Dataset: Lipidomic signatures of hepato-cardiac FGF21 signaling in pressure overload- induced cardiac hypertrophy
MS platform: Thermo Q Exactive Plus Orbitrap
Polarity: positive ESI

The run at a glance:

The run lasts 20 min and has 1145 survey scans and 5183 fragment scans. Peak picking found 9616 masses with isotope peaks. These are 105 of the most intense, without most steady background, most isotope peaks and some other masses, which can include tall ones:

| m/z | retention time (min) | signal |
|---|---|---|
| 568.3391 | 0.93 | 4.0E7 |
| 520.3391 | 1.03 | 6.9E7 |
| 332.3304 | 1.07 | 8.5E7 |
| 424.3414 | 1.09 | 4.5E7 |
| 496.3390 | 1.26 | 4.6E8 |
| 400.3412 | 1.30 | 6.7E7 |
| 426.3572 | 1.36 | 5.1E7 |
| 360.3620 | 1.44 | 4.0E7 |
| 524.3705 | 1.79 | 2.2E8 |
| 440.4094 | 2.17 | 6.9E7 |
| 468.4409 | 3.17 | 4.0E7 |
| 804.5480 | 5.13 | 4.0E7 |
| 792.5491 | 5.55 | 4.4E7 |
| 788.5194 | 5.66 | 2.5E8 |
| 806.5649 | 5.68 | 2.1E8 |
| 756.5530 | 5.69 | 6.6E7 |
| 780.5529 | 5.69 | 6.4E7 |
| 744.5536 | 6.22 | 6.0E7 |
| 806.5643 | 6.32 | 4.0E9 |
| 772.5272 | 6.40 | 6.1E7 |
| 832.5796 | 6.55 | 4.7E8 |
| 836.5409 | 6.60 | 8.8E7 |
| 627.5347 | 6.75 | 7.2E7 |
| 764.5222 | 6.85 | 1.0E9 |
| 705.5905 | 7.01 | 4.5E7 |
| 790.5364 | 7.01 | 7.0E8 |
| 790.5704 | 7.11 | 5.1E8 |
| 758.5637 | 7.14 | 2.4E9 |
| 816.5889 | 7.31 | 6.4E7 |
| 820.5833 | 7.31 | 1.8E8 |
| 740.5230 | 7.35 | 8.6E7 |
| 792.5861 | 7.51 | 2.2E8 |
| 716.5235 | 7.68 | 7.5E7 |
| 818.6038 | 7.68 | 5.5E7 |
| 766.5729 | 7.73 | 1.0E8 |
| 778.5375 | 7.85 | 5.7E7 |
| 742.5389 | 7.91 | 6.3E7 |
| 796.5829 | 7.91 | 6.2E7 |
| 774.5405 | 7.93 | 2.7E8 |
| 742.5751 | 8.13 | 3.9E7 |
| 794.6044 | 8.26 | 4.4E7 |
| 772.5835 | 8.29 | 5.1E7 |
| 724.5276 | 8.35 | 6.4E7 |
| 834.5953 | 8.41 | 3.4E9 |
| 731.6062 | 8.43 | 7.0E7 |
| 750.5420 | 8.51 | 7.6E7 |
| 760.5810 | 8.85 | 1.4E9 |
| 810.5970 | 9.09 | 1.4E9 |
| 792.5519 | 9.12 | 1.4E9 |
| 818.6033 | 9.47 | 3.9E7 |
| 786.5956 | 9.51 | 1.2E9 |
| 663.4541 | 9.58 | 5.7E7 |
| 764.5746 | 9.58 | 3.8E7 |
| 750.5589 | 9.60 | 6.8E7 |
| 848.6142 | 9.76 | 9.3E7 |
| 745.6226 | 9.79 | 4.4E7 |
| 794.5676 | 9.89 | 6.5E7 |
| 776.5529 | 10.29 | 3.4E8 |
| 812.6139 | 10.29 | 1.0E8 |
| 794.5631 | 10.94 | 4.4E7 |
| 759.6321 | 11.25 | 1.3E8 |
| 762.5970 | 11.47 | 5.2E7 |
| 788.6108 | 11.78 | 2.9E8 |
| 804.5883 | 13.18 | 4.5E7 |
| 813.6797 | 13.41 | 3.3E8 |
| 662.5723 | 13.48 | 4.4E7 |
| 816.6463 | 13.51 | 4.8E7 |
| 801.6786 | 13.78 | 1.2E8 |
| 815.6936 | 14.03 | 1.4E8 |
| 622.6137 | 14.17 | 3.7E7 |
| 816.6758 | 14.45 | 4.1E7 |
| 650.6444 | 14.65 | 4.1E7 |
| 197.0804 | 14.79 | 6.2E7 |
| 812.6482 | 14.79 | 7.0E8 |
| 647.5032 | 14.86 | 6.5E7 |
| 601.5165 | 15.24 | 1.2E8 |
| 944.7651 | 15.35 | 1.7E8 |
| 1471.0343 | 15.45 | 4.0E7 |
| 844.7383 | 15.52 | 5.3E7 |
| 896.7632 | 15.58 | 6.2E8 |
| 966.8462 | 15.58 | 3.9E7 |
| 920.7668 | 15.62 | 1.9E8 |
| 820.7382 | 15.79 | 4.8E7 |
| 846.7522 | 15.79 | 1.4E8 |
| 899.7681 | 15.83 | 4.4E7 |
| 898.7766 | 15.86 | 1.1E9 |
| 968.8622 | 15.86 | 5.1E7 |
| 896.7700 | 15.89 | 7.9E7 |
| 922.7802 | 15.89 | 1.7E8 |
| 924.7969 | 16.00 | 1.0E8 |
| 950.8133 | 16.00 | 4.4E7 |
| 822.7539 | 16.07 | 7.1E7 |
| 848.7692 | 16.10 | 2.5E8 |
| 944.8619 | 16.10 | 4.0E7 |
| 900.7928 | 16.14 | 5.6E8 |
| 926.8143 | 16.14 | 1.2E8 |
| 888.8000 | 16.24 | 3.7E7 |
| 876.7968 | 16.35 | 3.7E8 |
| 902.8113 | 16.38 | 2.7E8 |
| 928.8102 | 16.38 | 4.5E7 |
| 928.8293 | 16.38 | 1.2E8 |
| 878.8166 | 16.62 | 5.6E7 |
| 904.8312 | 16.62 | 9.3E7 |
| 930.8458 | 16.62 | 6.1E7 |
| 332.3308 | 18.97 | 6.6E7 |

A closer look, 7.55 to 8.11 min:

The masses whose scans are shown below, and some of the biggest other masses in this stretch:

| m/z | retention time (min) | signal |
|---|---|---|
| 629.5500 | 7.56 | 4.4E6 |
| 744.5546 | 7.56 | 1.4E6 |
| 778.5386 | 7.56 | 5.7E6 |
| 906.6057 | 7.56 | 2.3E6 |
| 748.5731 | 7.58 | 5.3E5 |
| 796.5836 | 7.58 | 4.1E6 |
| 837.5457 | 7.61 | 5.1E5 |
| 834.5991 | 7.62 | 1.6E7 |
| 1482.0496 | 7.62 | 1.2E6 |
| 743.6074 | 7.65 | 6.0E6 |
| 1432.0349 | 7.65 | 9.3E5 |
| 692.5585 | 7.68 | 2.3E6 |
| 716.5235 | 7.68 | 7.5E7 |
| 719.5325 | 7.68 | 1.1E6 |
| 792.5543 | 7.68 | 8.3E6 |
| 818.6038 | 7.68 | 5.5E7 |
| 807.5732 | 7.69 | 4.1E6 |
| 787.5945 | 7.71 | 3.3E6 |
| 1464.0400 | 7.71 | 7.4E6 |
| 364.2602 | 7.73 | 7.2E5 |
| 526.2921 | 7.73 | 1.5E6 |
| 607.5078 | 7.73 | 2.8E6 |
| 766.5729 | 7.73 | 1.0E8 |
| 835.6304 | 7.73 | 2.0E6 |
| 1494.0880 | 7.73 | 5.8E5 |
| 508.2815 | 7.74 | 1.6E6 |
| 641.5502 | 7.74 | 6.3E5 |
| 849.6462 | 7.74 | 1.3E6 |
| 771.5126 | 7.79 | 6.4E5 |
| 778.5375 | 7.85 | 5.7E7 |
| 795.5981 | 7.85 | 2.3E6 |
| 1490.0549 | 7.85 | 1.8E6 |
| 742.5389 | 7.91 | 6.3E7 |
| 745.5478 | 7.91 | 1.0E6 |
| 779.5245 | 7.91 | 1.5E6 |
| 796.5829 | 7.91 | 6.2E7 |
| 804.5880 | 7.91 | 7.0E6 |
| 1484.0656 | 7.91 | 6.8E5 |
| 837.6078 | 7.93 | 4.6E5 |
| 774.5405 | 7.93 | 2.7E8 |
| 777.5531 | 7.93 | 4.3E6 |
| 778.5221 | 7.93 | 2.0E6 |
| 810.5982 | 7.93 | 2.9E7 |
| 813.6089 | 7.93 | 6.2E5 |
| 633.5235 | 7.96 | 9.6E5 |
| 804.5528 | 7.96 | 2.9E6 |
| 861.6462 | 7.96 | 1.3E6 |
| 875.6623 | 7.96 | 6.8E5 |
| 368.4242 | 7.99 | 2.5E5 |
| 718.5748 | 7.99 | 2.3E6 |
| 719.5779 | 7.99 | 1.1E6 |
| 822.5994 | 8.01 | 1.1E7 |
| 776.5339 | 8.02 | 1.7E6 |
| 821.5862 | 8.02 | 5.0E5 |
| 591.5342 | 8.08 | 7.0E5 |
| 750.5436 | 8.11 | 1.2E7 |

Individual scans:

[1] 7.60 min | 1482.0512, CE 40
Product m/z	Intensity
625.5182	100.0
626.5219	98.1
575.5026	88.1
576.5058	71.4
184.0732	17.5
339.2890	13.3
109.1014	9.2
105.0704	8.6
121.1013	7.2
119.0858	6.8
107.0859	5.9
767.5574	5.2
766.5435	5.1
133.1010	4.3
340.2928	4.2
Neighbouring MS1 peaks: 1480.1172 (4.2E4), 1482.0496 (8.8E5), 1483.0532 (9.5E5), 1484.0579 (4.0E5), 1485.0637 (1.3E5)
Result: Tentative composition C80H152N2NaO16P2+. This ion alone may not settle the call. Some main peaks are unassigned, so the spectrum may be mixed.

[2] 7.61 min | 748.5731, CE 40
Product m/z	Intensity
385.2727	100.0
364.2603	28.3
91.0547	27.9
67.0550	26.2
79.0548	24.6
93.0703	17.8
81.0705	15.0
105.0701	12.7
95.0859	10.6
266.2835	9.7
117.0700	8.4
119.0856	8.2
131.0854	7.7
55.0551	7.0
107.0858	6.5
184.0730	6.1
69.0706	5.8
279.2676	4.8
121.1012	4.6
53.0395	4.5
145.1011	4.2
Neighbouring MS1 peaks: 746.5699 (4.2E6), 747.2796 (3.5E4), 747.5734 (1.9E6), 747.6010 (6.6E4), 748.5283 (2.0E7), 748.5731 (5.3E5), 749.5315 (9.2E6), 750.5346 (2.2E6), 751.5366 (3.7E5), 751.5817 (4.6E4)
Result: By mass alone: 93.0703 C7H9+, 91.0547 C7H7+, 81.0705 C6H9+, 79.0548 C6H7+, 67.0550 C5H7+. Often a marker: 91.0547 (benzyl or tropylium); isomers are possible. Tentative formulas, best first: C44H78NO8+ 0.39. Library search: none. The spectrum may be mixed.

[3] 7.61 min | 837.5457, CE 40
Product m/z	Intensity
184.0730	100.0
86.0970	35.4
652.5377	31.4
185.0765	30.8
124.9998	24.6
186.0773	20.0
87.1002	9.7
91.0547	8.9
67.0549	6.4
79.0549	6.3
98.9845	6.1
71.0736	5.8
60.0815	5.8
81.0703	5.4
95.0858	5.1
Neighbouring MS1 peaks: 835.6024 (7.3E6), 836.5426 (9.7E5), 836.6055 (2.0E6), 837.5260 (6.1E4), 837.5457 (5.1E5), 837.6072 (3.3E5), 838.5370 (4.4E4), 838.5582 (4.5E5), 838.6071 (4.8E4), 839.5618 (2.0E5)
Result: Probably PS 40:6, C46H78NO10P, as [M+H]+. What was isolated is the M+1 isotope of that ion. Estimated probability 0.75.

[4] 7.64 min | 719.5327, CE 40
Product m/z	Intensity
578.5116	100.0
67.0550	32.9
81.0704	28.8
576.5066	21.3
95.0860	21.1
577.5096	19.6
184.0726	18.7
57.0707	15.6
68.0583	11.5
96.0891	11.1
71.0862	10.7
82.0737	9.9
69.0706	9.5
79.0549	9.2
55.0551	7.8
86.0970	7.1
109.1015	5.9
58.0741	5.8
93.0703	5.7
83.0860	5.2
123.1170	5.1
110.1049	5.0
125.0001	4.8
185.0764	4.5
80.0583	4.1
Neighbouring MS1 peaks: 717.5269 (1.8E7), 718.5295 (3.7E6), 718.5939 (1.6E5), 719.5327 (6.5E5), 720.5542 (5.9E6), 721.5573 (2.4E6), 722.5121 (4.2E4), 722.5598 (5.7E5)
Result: By mass alone: 95.0860 C7H11+, 81.0704 C6H9+, 71.0862 C5H11+, 67.0550 C5H7+, 57.0707 C4H9+. Formula: undetermined. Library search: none.

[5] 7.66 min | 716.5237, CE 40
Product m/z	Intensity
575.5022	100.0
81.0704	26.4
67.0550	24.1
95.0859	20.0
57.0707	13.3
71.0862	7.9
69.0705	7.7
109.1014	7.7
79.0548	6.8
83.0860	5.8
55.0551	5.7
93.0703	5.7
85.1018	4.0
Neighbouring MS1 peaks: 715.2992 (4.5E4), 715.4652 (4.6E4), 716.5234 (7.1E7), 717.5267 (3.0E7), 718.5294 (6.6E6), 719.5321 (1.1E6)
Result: Assigned product ions: 575.5022 C37H67O4+, 81.0704 C6H9+, 67.0550 C5H7+. Fragments are those of a phosphatidylethanolamine. Mass fits PE 34:2, C39H74NO8P, as [M+H]+. Sum composition; the individual chains are not resolved.

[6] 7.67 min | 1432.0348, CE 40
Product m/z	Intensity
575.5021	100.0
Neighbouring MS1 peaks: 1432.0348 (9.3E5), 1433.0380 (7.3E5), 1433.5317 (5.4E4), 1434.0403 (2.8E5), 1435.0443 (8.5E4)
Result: Comes out with scan 5, and the two masses fit one molecule, C39H74NO8P, as [M+H]+ there and [2M+H]+ here. So this ion is probably C78H149N2O16P2+.

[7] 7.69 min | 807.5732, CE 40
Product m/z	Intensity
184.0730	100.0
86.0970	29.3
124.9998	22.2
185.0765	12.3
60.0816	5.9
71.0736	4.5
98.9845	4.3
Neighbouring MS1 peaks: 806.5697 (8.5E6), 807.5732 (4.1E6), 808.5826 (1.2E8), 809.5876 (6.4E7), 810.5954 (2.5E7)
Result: Lipid PC 38:6 (C46H80NO8P, [M+H]+); chains and positions are not fixed. What was isolated is the M+1 isotope of that ion. Estimated probability 0.90.

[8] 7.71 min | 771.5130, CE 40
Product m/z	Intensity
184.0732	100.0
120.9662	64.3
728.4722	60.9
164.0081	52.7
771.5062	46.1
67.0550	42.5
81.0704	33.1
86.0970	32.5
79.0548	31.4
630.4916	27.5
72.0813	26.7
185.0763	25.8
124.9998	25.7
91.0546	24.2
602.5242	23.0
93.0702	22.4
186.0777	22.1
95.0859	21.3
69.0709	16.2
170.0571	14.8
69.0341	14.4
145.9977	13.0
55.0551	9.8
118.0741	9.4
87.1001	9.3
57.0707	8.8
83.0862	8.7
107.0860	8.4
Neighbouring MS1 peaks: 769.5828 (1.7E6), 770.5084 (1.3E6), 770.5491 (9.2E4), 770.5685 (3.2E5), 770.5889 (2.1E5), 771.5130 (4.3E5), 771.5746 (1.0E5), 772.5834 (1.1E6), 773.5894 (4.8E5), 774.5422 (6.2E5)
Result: By mass alone: 86.0970 C5H12N+, 81.0704 C6H9+, 79.0548 C6H7+, 72.0813 C4H10N+, 67.0550 C5H7+. Formula: undetermined. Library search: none.

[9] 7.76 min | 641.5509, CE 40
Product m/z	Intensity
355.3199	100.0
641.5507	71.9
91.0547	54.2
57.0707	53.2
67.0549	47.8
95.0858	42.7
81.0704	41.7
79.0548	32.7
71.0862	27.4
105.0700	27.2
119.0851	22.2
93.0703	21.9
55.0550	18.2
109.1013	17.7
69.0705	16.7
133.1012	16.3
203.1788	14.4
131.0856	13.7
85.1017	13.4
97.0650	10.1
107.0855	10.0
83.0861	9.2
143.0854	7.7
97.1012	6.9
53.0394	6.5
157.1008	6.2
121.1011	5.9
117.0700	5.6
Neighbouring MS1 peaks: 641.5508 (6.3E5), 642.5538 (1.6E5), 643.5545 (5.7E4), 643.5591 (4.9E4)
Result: Tentative composition C42H73O4+.

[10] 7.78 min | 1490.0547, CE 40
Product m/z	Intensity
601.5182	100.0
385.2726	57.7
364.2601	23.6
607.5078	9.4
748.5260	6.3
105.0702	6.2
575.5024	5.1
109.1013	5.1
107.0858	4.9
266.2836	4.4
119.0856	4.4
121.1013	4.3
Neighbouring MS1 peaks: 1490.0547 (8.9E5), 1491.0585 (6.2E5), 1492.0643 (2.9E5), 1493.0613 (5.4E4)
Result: By mass alone: 109.1013 C8H13+, 105.0702 C8H9+. Formula: undetermined. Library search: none.

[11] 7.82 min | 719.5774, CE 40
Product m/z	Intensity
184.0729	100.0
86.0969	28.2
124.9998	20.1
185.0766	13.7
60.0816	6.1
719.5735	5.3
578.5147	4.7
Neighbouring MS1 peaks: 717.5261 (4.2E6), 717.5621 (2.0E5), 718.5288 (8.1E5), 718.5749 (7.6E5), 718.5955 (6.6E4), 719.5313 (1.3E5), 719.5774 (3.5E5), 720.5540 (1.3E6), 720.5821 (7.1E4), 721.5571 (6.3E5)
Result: Lipid PC O-32:1 (C40H80NO7P, [M+H]+); chains and positions are not fixed. What was isolated is the M+1 isotope of that ion. Estimated probability 0.91.

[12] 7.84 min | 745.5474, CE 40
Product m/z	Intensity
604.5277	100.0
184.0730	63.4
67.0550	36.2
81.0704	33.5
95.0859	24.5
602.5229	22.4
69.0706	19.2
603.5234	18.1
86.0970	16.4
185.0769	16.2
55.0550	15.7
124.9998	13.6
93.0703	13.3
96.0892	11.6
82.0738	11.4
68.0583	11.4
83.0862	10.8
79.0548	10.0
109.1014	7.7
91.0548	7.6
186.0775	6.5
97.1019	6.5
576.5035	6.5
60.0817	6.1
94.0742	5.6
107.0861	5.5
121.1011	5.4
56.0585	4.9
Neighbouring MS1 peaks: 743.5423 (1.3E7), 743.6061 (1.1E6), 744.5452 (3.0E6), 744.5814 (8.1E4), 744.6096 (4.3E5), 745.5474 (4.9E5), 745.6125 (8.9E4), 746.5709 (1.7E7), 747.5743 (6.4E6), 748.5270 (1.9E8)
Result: Neutral losses: C2H8NO4P to 604.5277. Tentative composition C40H78N2O8P+. Estimated probability 0.53.

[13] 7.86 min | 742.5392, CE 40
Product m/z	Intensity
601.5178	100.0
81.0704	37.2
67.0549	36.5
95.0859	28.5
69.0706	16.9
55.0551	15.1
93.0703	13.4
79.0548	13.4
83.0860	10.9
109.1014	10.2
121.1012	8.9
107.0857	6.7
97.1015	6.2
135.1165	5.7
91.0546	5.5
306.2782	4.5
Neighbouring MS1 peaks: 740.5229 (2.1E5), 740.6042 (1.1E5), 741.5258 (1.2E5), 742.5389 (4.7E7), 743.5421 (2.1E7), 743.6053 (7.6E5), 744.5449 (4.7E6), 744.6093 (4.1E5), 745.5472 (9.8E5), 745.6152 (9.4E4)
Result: Fragments: 601.5178 C39H69O4+, 81.0704 C6H9+, 67.0549 C5H7+. Fragments are those of a phosphatidylethanolamine. Mass fits PE 36:3, C41H76NO8P, as [M+H]+. Only the total of carbons and double bonds is known.

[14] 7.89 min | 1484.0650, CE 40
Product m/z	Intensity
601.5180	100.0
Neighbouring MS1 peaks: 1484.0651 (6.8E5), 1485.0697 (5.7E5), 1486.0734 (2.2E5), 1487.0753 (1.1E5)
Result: Elutes with scan 13, and the two masses fit one molecule, C41H76NO8P, as [M+H]+ there and [2M+H]+ here. The ion is then C82H153N2O16P2+.

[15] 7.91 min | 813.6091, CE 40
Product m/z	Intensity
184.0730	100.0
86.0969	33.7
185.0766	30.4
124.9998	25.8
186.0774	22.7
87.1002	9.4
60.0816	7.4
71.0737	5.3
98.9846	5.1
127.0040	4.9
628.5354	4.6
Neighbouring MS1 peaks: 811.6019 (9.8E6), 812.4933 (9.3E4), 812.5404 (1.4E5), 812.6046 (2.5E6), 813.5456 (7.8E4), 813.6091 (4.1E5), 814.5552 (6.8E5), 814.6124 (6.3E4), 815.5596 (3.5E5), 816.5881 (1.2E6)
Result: Tentative composition C45H86N2O8P+.

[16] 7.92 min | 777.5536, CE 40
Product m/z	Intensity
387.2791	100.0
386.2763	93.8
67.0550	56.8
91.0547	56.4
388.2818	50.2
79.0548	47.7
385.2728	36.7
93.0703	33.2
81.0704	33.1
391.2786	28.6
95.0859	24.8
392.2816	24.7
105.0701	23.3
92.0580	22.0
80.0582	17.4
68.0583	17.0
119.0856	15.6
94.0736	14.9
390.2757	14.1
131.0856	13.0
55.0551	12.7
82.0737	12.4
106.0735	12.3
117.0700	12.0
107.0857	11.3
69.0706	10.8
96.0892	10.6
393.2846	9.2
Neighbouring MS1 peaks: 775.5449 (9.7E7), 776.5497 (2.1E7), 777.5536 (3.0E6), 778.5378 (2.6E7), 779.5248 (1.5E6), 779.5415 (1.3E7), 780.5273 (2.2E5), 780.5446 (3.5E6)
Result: By mass alone: 93.0703 C7H9+, 91.0547 C7H7+, 81.0704 C6H9+, 79.0548 C6H7+, 67.0550 C5H7+. Often a marker: 91.0547 (benzyl or tropylium); isomers are possible. Formula: undetermined. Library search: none.

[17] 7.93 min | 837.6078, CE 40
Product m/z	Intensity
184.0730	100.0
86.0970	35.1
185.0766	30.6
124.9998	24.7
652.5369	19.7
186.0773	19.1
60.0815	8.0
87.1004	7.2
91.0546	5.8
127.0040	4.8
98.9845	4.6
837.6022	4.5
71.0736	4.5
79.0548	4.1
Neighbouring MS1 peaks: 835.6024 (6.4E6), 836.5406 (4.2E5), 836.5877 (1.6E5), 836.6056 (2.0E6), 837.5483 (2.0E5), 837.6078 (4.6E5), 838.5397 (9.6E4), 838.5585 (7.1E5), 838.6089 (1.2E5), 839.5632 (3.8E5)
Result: Tentative composition C47H86N2O8P+.

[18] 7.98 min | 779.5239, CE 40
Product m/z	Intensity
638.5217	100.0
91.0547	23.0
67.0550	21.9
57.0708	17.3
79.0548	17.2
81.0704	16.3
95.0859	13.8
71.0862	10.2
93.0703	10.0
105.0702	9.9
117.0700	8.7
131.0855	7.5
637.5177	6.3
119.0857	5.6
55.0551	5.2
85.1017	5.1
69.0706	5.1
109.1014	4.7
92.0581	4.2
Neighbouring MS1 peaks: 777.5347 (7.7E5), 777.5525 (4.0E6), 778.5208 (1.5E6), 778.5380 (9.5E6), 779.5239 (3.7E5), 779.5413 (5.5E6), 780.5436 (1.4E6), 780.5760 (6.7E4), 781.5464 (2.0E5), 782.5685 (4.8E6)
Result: By mass alone: 91.0547 C7H7+, 81.0704 C6H9+, 79.0548 C6H7+, 67.0550 C5H7+, 57.0708 C4H9+. Often a marker: 91.0547 (benzyl or tropylium); isomers are possible. Formula: undetermined. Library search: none. The spectrum may be mixed.

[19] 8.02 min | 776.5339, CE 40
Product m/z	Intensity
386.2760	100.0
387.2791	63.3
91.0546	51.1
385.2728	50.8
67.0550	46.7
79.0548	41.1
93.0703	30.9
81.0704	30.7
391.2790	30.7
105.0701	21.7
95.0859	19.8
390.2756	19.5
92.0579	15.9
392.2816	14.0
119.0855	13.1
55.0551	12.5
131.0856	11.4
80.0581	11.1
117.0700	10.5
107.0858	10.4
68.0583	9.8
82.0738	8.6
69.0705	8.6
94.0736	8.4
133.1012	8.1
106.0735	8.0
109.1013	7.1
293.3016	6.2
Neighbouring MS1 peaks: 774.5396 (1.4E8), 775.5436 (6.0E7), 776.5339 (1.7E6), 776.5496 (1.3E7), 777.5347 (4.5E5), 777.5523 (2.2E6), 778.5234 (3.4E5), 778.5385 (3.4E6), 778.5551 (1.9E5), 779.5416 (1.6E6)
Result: By mass alone: 93.0703 C7H9+, 91.0546 C7H7+, 81.0704 C6H9+, 79.0548 C6H7+, 67.0550 C5H7+. Often a marker: 91.0546 (benzyl or tropylium); isomers are possible. Formula: undetermined. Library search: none. The spectrum may be mixed.

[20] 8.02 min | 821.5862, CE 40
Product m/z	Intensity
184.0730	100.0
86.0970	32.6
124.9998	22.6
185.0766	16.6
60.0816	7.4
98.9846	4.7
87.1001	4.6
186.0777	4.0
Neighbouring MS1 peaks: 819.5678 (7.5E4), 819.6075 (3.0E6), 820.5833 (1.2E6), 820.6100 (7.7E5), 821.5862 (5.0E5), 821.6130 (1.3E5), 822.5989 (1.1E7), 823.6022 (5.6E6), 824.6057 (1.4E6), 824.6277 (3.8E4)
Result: C47H83NO8P+; most likely C47H82NO8P as [M+H]+. No structure assigned. What was isolated is the M+1 isotope of that ion. Estimated probability 0.86.

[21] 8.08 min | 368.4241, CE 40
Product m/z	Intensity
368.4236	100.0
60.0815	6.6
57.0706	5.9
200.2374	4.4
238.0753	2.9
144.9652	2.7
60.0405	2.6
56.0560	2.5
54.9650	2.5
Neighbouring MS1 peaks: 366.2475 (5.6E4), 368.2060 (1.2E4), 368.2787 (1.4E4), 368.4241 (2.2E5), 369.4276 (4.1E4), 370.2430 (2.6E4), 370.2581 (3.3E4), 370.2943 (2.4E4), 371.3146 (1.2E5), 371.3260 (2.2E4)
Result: Fragment formulas: 200.2374 C13H30N+, 60.0815 C3H10N+, 57.0706 C4H9+. Tentative composition C25H54N+. Estimated probability 0.71. Likely class: Organonitrogen compounds.
Structure candidates for C25H54N [M]+, most likely first: docosyl(trimethyl)azanium, CCCCCCCCCCCCCCCCCCCCCC[N+](C)(C)C 0.17; methyltrioctylammonium, CCCCCCCC[N+](C)(CCCCCCCC)CCCCCCCC 0.05; not listed 0.78

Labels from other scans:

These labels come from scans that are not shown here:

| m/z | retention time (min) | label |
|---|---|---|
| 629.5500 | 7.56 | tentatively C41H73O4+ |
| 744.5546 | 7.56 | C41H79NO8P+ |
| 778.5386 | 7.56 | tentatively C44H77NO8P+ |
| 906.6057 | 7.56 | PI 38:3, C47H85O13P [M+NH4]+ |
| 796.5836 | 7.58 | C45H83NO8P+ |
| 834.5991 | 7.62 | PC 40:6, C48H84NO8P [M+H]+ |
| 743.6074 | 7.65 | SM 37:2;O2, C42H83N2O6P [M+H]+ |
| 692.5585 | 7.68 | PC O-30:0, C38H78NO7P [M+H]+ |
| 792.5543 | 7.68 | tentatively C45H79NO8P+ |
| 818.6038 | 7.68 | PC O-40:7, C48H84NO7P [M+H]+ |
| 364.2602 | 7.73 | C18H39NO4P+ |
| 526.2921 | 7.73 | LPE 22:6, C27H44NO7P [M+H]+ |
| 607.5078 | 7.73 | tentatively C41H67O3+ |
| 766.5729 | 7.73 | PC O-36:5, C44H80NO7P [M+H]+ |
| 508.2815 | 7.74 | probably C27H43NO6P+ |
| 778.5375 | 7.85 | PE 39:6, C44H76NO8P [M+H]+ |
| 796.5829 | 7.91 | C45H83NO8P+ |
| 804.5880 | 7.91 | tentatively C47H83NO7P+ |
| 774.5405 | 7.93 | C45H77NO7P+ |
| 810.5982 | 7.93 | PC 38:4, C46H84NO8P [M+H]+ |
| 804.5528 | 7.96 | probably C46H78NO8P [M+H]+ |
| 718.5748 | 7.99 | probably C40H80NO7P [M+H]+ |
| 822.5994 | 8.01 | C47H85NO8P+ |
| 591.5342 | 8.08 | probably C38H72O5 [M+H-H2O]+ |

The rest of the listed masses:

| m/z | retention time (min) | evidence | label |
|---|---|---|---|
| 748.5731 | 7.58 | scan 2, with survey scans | probably an isotope peak of 746.5712 |
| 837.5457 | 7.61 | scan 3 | perhaps an isotope peak of C46H79NO10P+ |
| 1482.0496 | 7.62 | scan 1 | tentatively C80H152N2NaO16P2+ (the spectrum may be mixed) |
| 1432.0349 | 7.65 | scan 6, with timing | probably [2M+H]+ of the molecule that gives 716.5235 (PE 34:2) |
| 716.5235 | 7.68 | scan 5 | PE 34:2, C39H74NO8P [M+H]+ |
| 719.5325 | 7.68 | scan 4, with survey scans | probably an isotope peak of 716.5235 |
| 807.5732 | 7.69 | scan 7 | perhaps an isotope peak of C46H81NO8P+ |
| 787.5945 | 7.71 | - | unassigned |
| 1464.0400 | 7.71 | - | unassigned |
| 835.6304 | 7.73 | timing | probably [M+NH4]+ of the molecule that gives 818.6038 (PC O-40:7) |
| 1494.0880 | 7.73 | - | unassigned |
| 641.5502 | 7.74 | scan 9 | tentatively C42H73O4+ |
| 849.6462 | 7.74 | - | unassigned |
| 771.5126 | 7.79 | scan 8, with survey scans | probably an isotope peak of 770.5084 |
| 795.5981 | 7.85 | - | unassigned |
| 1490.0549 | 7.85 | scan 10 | unassigned |
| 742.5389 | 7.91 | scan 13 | PE 36:3, C41H76NO8P [M+H]+ |
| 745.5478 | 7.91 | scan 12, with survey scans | probably an isotope peak of 742.5389, and not the ion that its scan alone suggests |
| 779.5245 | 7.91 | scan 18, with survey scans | probably an isotope peak of 778.5221 |
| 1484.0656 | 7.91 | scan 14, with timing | probably [2M+H]+ of the molecule that gives 742.5389 (PE 36:3) |
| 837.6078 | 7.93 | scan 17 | tentatively C47H86N2O8P+ |
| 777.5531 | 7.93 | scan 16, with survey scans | probably an isotope peak of 774.5405 |
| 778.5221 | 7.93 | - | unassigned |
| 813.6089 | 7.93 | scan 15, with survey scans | probably an isotope peak of 810.5982, and not the ion that its scan alone suggests |
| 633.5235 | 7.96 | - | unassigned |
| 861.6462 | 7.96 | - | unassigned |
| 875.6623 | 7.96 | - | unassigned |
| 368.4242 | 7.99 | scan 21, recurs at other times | tentatively C25H54N+ (perhaps background, or a peak's tail) |
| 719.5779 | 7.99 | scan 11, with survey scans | probably an isotope peak of 718.5748 |
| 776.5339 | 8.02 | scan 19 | unassigned |
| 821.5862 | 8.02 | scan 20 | perhaps an isotope peak of C47H83NO8P+ |
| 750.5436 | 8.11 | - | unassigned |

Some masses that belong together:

- At 7.68 min, 2 masses probably come from one molecule, PE 34:2 (C39H74NO8P): 716.5235 [M+H]+ and 1432.0349 [2M+H]+.
- At 7.68 min, 2 masses probably come from one molecule, PC O-40:7 (C48H84NO7P): 818.6038 [M+H]+ and 835.6304 [M+NH4]+.
- At 7.91 min, 2 masses probably come from one molecule, PE 36:3 (C41H76NO8P): 742.5389 [M+H]+ and 1484.0656 [2M+H]+.